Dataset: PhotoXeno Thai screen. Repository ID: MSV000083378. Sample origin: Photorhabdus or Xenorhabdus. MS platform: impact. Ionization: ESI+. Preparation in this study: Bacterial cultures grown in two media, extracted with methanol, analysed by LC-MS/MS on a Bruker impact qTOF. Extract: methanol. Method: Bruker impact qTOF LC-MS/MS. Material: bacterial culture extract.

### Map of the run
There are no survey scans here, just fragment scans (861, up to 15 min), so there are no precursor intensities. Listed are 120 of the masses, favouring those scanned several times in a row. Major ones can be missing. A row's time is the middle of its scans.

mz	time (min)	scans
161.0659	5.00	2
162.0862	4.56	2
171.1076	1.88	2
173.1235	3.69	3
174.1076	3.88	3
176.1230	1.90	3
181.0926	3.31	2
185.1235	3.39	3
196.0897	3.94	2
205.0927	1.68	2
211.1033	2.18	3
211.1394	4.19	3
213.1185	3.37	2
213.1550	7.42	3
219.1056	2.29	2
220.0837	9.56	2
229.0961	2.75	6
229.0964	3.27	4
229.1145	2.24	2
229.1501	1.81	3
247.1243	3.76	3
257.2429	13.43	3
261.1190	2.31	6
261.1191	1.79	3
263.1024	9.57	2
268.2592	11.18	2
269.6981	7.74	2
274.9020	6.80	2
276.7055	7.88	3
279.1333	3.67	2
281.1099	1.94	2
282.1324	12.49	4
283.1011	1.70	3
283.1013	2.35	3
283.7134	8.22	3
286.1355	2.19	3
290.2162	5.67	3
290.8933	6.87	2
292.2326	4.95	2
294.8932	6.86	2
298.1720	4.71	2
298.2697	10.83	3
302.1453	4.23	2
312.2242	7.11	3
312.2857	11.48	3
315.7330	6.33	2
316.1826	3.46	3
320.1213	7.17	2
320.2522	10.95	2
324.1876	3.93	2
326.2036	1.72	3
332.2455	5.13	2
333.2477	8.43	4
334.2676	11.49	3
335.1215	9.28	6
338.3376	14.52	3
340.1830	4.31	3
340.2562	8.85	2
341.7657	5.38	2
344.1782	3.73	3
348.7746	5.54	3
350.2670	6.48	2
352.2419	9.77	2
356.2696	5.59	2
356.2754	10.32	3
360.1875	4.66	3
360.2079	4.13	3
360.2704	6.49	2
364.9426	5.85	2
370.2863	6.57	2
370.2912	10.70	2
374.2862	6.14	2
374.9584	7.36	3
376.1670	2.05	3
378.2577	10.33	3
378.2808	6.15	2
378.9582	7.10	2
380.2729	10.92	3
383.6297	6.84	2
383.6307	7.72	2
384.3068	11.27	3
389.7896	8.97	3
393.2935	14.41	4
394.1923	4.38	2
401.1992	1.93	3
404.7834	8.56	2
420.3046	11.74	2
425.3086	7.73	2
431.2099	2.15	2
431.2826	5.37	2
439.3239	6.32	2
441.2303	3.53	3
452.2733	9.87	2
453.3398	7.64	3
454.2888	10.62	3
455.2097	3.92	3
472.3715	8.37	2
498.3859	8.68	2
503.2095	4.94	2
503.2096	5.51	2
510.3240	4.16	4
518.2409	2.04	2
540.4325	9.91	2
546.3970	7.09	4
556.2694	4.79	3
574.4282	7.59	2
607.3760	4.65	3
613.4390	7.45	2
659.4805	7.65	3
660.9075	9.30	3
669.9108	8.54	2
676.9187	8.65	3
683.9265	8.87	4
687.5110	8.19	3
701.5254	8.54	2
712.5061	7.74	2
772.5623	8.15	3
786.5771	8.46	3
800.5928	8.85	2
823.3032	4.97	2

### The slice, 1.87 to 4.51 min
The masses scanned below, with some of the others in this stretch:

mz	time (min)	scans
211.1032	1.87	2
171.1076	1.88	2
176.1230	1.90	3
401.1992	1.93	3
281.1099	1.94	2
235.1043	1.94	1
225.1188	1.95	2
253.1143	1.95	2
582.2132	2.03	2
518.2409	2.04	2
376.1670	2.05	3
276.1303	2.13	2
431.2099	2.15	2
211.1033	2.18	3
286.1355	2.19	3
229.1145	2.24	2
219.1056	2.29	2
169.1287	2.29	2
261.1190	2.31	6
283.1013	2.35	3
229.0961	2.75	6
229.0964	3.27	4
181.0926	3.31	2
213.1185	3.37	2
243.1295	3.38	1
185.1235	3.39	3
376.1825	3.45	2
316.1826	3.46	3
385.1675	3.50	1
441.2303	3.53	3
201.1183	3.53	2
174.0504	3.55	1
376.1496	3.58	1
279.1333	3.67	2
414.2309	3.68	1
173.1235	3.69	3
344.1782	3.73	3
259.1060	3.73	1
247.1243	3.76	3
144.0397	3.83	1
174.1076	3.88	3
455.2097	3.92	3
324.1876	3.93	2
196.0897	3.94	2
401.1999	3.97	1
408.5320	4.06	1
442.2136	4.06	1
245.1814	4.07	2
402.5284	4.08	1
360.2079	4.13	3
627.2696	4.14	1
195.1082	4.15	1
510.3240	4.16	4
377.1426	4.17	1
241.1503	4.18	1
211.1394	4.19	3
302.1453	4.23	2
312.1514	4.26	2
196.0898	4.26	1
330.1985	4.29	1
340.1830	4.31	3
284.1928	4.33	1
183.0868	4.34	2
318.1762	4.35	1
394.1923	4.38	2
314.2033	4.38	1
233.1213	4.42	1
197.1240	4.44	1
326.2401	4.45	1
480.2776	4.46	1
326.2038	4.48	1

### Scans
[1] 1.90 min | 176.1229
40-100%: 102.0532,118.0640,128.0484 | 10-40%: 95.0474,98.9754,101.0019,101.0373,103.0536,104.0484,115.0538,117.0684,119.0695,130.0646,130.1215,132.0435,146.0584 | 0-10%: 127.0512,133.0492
No formula scored well. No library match.

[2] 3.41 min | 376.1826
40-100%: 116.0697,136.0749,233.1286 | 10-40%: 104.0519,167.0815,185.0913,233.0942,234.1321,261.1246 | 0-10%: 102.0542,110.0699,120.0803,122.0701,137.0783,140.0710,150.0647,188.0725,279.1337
Ion C19H26N3O5+, likely [M+H]+ of C19H25N3O5; structure open.
Peak assignments: 279.1337 C14H19N2O4+ (loss of C5H7NO); 233.0942 C17H13O+; 185.0913 C8H13N2O3+; 167.0815 C8H11N2O2+; 150.0647 C7H8N3O+; 140.0710 C7H10NO2+; 136.0749 C8H10NO+; 122.0701 C6H8N3+; 120.0803 C8H10N+; 116.0697 C5H10NO2+; 110.0699 C5H8N3+; 102.0542 C4H8NO2+
Ranked candidates for C19H25N3O5 [M+H]+: Pro-Tyr-Pro, O=C(NC(Cc1ccc(O)cc1)C(=O)N1CCCC1C(=O)O)C1CCCN1: 0.60; Tyr-Pro-Pro, NC(Cc1ccc(O)cc1)C(=O)N1CCCC1C(=O)N1CCCC1C(=O)O: 0.08; not listed: 0.32

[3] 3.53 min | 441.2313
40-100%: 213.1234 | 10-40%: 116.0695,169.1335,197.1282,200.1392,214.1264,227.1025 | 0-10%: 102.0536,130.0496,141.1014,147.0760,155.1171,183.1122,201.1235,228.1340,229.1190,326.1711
Ion C20H33N4O7+, likely [M+H]+ of C20H32N4O7; structure open.
Peak assignments: 326.1711 C15H24N3O5+; 228.1340 C10H18N3O3+; 227.1025 C10H15N2O4+; 213.1234 C10H17N2O3+; 201.1235 C9H17N2O3+; 200.1392 C9H18N3O2+; 197.1282 C10H17N2O2+; 169.1335 C9H17N2O+; 155.1171 C8H15N2O+; 130.0496 C5H8NO3+; 116.0695 C5H10NO2+; 102.0536 C4H8NO2+

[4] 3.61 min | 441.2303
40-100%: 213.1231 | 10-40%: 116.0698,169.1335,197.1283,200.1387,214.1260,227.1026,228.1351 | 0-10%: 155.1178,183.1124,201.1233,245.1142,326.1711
Ion C20H33N4O7+, likely [M+H]+ of C20H32N4O7; structure open.
Peak assignments: 326.1711 C15H24N3O5+; 227.1026 C10H15N2O4+; 213.1231 C10H17N2O3+; 201.1233 C9H17N2O3+; 200.1387 C9H18N3O2+; 197.1283 C10H17N2O2+; 183.1124 C9H15N2O2+; 169.1335 C9H17N2O+; 116.0698 C5H10NO2+

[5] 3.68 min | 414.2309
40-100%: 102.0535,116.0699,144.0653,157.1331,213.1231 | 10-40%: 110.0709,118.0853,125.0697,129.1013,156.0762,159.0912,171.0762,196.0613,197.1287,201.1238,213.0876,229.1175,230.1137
Small ions: 118.0853 C5H12NO2+, 116.0699 C5H10NO2+, 102.0535 C4H8NO2+. No formula scored well. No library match.

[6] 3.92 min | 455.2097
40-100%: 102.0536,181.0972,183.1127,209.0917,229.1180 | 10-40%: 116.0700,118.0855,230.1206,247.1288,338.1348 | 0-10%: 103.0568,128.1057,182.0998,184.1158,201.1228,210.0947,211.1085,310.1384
Composition C20H31N4O8+; not identified further.
Peak assignments: 338.1348 C15H20N3O6+; 229.1180 C10H17N2O4+; 209.0917 C10H13N2O3+; 201.1228 C9H17N2O3+; 183.1127 C9H15N2O2+; 181.0972 C9H13N2O2+; 128.1057 C7H14NO+; 118.0855 C5H12NO2+; 116.0700 C5H10NO2+; 102.0536 C4H8NO2+

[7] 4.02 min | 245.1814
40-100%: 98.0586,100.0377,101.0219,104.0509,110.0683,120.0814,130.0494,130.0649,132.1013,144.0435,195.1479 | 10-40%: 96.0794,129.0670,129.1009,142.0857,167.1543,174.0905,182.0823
Small ions: 167.1543 C10H19N2+. Candidate ion formulas, none certain: C12H25N2O3+, score 0.13. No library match.

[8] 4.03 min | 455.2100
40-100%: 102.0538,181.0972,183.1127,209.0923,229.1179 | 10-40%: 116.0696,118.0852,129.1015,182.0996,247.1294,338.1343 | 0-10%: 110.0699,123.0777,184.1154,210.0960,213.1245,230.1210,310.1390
Composition C20H31N4O8+; not identified further.
Peak assignments: 338.1343 C15H20N3O6+; 229.1179 C10H17N2O4+; 209.0923 C10H13N2O3+; 183.1127 C9H15N2O2+; 181.0972 C9H13N2O2+; 118.0852 C5H12NO2+; 116.0696 C5H10NO2+; 110.0699 C5H8N3+; 102.0538 C4H8NO2+

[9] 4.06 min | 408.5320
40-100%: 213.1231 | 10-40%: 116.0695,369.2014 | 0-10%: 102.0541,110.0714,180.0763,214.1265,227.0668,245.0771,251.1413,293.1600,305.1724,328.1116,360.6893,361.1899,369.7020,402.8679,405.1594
Small ions: 116.0695 C5H10NO2+, 102.0541 C4H8NO2+. No formula scored well. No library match.

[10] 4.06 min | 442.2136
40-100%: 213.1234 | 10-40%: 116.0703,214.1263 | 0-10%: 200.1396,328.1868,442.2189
Small ions: 116.0703 C5H10NO2+. Candidate ion formulas, none certain: C24H32N3O3S+, score 0.17. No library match.

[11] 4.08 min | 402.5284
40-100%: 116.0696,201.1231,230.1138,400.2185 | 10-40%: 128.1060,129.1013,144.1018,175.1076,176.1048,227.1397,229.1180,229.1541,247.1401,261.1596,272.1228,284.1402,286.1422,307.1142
Small ions: 116.0696 C5H10NO2+. No formula scored well. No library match.

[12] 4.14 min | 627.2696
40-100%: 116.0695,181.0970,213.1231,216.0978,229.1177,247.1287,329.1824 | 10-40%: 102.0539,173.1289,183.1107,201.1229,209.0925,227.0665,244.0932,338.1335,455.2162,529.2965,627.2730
Mass differences fit H3PO4 to 529.2965. Small ions: 116.0695 C5H10NO2+, 102.0539 C4H8NO2+. No formula scored well. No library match.

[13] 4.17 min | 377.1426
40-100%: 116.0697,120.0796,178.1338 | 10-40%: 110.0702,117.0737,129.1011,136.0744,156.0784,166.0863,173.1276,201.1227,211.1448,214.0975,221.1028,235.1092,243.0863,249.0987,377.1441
Tentatively Riboflavin, Cc1cc2nc3c(=O)[nH]c(=O)nc-3n(CC(O)C(O)C(O)CO)c2cc1C (C17H20N4O6, [M+H]+). A better scan would help confirm this.
Peak assignments: 377.1441 C17H21N4O6+ (precursor); 214.0975 C12H12N3O+; 201.1227 C9H17N2O3+; 178.1338 C10H16N3+; 166.0863 C9H12NO2+; 156.0784 C11H10N+; 136.0744 C8H10NO+; 120.0796 C8H10N+; 116.0697 C5H10NO2+; 110.0702 C5H8N3+
Ranked candidates for C17H20N4O6 [M+H]+: Riboflavin, Cc1cc2nc3c(=O)[nH]c(=O)nc-3n(CC(O)C(O)C(O)CO)c2cc1C: 0.67; Cc1cc2nc(-c3nnco3)c(=O)n(CC(O)C(O)C(O)CO)c2cc1C: 0.07; Cc1cc2nc3[nH]c(=O)n(CC(O)C(O)C(O)CO)c(=O)c3nc2cc1C: 0.04; Cc1cccc2c1nc1c(=O)n(C)c(=O)nc-1n2CC(O)C(O)C(O)CO: 0.03; not listed: 0.19

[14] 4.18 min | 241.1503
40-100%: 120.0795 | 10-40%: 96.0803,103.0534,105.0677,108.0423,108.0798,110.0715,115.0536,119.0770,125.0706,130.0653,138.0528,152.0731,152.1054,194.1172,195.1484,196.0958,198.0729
Tentative composition C12H21N2O3+. This spectrum alone may not be enough to confirm it.
Peak assignments: 196.0958 C10H14NO3+ (loss of C2H7N); 195.1484 C11H19N2O+ (loss of CH2O2); 194.1172 C11H16NO2+ (loss of CH5NO); 152.1054 C9H14NO+ (loss of C3H7NO2); 138.0528 C7H8NO2+; 130.0653 C9H8N+; 125.0706 C6H9N2O+; 120.0795 C8H10N+; 115.0536 C9H7+; 108.0798 C7H10N+; 108.0423 C6H6NO+; 105.0677 C8H9+; 103.0534 C8H7+; 96.0803 C6H10N+
Ranked candidates for C12H20N2O3 [M+H]+: Gallaecimonamide B, COC12CCCN1C(=O)C(CC(C)C)NC2=O: 0.09; Methylcordysinin A, COC1CCC2C(=O)NC(CC(C)C)C(=O)N12: 0.06; not listed: 0.85

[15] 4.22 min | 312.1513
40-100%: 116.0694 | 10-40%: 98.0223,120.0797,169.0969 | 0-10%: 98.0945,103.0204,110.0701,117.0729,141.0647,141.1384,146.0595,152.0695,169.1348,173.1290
Ion C14H22N3O5+, likely [M+H]+ of C14H21N3O5; structure open. Class: Carboxylic acids and derivatives.
Peak assignments: 169.0969 C8H13N2O2+; 146.0595 C9H8NO+; 141.1384 C8H17N2+; 120.0797 C8H10N+; 116.0694 C5H10NO2+; 98.0945 C6H12N+; 98.0223 C4H4NO2+

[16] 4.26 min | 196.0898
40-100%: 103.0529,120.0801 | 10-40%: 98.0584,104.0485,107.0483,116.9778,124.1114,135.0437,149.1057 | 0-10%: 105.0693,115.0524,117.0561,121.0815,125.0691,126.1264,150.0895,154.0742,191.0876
Candidate ion formulas, none certain: C9H14N3S+, score 0.09. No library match.

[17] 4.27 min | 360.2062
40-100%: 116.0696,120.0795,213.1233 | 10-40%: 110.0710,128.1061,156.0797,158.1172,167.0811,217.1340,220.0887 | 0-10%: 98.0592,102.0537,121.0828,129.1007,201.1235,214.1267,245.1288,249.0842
Small ions: 116.0696 C5H10NO2+, 102.0537 C4H8NO2+. No formula scored well. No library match.

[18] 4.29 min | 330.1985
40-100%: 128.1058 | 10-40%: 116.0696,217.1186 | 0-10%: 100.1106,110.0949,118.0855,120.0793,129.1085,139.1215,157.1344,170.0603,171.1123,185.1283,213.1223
Tentative composition C15H28N3O5+.
Peak assignments: 213.1223 C10H17N2O3+; 185.1283 C9H17N2O2+; 171.1123 C8H15N2O2+; 170.0603 C11H8NO+; 157.1344 C8H17N2O+; 139.1215 C8H15N2+; 128.1058 C7H14NO+; 118.0855 C5H12NO2+; 116.0696 C5H10NO2+; 100.1106 C6H14N+

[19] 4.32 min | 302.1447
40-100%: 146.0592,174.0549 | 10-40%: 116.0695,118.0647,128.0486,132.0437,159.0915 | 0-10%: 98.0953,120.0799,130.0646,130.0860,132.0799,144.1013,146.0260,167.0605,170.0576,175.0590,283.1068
Small ions: 116.0695 C5H10NO2+, 98.0953 C6H12N+. No formula scored well. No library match.

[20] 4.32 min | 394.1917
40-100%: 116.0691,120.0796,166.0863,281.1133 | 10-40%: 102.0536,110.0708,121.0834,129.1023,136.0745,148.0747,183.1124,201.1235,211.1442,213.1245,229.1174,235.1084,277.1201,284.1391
Tentatively Glu-Val-Phe, CC(C)C(NC(=O)C(N)CCC(=O)O)C(=O)NC(Cc1ccccc1)C(=O)O or a related isomer (C19H27N3O6, [M+H]+).
Peak assignments: 284.1391 C16H18N3O2+; 229.1174 C10H17N2O4+; 211.1442 C11H19N2O2+; 201.1235 C9H17N2O3+; 183.1124 C9H15N2O2+; 166.0863 C9H12NO2+; 148.0747 C9H10NO+; 136.0745 C8H10NO+; 120.0796 C8H10N+; 116.0691 C5H10NO2+; 110.0708 C5H8N3+; 102.0536 C4H8NO2+
Ranked candidates for C19H27N3O6 [M+H]+: Glu-Val-Phe, CC(C)C(NC(=O)C(N)CCC(=O)O)C(=O)NC(Cc1ccccc1)C(=O)O: 0.11; not listed: 0.89

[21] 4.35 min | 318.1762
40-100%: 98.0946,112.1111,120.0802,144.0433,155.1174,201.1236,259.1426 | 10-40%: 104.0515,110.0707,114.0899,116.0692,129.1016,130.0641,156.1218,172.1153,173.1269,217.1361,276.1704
Small ions: 116.0692 C5H10NO2+, 112.1111 C7H14N+, 98.0946 C6H12N+. No formula scored well. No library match.

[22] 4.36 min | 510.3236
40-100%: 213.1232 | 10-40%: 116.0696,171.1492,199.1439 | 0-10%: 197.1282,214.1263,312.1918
[M+H]+ of C25H43N5O6; probably CC(C)C(N)C(=O)NC(C(=O)NC(C(=O)N1CCCC1C(=O)N1CCCC1C(=O)O)C(C)C)C(C)C or a near isomer. Class: Polypeptides.
Peak assignments: 213.1232 C10H17N2O3+; 199.1439 C10H19N2O2+; 171.1492 C9H19N2O+; 116.0696 C5H10NO2+

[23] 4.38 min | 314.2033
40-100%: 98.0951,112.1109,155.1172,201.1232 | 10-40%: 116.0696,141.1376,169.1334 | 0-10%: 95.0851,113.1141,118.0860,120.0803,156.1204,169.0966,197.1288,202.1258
Ion C15H28N3O4+, likely [M+H]+ of C15H27N3O4; structure open. Class: Carboxylic acids and derivatives.
Peak assignments: 201.1232 C9H17N2O3+; 197.1288 C10H17N2O2+; 169.1334 C9H17N2O+; 155.1172 C8H15N2O+; 141.1376 C8H17N2+; 118.0860 C5H12NO2+; 116.0696 C5H10NO2+; 112.1109 C7H14N+; 98.0951 C6H12N+

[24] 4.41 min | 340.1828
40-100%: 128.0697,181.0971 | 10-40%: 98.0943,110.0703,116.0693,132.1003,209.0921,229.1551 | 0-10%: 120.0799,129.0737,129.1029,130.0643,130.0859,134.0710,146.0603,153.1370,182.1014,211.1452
Small ions: 116.0693 C5H10NO2+, 98.0943 C6H12N+. Candidate ion formulas, none certain: C16H26N3O5+, score 0.13. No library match.

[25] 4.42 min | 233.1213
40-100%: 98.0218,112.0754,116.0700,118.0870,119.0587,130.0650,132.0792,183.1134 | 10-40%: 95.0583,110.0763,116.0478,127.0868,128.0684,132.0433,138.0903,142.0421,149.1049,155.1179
Small ions: 116.0700 C5H10NO2+. No formula scored well. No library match.

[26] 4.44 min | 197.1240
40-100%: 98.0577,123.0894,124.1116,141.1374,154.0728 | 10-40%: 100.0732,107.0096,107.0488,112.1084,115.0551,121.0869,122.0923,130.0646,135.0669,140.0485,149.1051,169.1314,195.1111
Mass differences fit C2H5NO2 to 122.0923. Small ions: 141.1374 C8H17N2+. No formula scored well. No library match.

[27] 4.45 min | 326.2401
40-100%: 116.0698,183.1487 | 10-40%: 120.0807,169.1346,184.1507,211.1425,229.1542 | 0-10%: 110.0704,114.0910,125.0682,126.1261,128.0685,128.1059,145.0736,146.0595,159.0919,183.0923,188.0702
Small ions: 116.0698 C5H10NO2+. Candidate ion formulas, none certain: C17H32N3O3+, score 0.17. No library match.

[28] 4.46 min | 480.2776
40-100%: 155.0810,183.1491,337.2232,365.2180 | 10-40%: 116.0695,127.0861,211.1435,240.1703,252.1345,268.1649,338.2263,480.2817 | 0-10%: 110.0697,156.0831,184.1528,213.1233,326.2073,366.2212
Tentatively CCC(C)C(NC(=O)C1CCCN1C(=O)CNC(=O)C1CCCN1)C(=O)N1CCCC1C(=O)O or a related isomer (C23H37N5O6, [M+H]+). Class: Polypeptides.
Peak assignments: 480.2817 C23H38N5O6+ (precursor); 365.2180 C18H29N4O4+; 240.1703 C12H22N3O2+; 213.1233 C10H17N2O3+; 211.1435 C11H19N2O2+; 183.1491 C10H19N2O+; 155.0810 C7H11N2O2+; 127.0861 C6H11N2O+; 116.0695 C5H10NO2+; 110.0697 C5H8N3+
Ranked candidates for C23H37N5O6 [M+H]+: CCC(C)C(NC(=O)C1CCCN1C(=O)CNC(=O)C1CCCN1)C(=O)N1CCCC1C(=O)O: 0.35; CC(C)CC(NC(=O)C1CCCN1C(=O)CNC(=O)C1CCCN1)C(=O)N1CCCC1C(=O)O (in silico): 0.04; not listed: 0.61

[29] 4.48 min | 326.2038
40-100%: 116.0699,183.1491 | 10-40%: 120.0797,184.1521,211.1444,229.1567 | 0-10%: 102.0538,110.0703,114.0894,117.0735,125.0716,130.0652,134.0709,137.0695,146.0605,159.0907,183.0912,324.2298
Ion C16H28N3O4+, likely [M+H]+ of C16H27N3O4; structure open.
Peak assignments: 211.1444 C11H19N2O2+; 183.1491 C10H19N2O+; 159.0907 C10H11N2+; 146.0605 C9H8NO+; 134.0709 C7H8N3+; 130.0652 C9H8N+; 120.0797 C8H10N+; 116.0699 C5H10NO2+; 114.0894 C6H12NO+; 110.0703 C5H8N3+; 102.0538 C4H8NO2+

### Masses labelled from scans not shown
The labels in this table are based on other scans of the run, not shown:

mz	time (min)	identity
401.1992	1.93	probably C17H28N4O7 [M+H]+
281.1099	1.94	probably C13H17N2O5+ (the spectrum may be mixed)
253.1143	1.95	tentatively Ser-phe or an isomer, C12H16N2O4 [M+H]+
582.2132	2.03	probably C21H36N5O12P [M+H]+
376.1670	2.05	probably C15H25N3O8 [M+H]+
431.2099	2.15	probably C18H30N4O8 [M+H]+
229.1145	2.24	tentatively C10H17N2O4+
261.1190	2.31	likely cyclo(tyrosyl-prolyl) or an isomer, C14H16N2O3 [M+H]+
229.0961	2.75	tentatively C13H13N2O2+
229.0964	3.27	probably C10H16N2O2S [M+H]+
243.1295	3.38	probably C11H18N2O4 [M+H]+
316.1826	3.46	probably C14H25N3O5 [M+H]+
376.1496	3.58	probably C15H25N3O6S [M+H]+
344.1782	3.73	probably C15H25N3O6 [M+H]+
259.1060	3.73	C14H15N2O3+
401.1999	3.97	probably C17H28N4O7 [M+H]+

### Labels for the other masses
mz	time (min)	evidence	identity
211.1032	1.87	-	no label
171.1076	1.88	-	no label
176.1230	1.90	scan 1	no label
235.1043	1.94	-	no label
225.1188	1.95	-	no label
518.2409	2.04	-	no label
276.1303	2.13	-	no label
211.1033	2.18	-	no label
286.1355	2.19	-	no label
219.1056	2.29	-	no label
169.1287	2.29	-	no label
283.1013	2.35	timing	probably [M+Na]+ of the molecule that gives 261.1190 (likely cyclo(tyrosyl-prolyl) or an isomer)
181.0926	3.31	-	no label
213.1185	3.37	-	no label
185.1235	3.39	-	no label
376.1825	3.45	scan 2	probably C19H25N3O5 [M+H]+
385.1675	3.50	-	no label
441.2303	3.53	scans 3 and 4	probably C20H32N4O7 [M+H]+
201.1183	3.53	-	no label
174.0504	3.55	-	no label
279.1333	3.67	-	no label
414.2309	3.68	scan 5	no label
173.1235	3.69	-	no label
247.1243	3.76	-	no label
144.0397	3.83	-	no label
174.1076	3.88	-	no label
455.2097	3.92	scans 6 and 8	C20H31N4O8+
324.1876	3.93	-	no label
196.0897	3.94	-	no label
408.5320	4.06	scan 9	no label
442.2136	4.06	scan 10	no label
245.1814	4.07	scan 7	no label
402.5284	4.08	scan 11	no label
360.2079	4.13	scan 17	no label
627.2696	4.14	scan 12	no label
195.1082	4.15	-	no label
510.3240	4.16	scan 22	likely CC(C)C(N)C(=O)NC(C(=O)NC(C(=O)N1CCCC1C(=O)N1CCCC1C(=O)O)C(C)C)C(C)C or an isomer, C25H43N5O6 [M+H]+
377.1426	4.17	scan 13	tentatively Riboflavin, C17H20N4O6 [M+H]+
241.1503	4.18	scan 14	tentatively C12H21N2O3+
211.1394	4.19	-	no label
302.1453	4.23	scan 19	no label
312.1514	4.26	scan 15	probably C14H21N3O5 [M+H]+
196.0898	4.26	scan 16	no label
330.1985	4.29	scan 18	tentatively C15H28N3O5+
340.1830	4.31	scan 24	no label
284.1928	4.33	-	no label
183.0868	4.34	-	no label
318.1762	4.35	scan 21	no label
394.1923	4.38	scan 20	tentatively Glu-Val-Phe or an isomer, C19H27N3O6 [M+H]+
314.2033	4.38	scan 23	probably C15H27N3O4 [M+H]+
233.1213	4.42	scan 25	no label
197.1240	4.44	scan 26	no label
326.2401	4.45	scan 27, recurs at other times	no label (perhaps background, or a peak's tail)
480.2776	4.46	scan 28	tentatively CCC(C)C(NC(=O)C1CCCN1C(=O)CNC(=O)C1CCCN1)C(=O)N1CCCC1C(=O)O or an isomer, C23H37N5O6 [M+H]+
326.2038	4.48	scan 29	probably C16H27N3O4 [M+H]+

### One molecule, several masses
- At 2.31 min, 2 masses probably come from one molecule, likely cyclo(tyrosyl-prolyl) or an isomer (C14H16N2O3): 261.1190 [M+H]+ and 283.1013 [M+Na]+.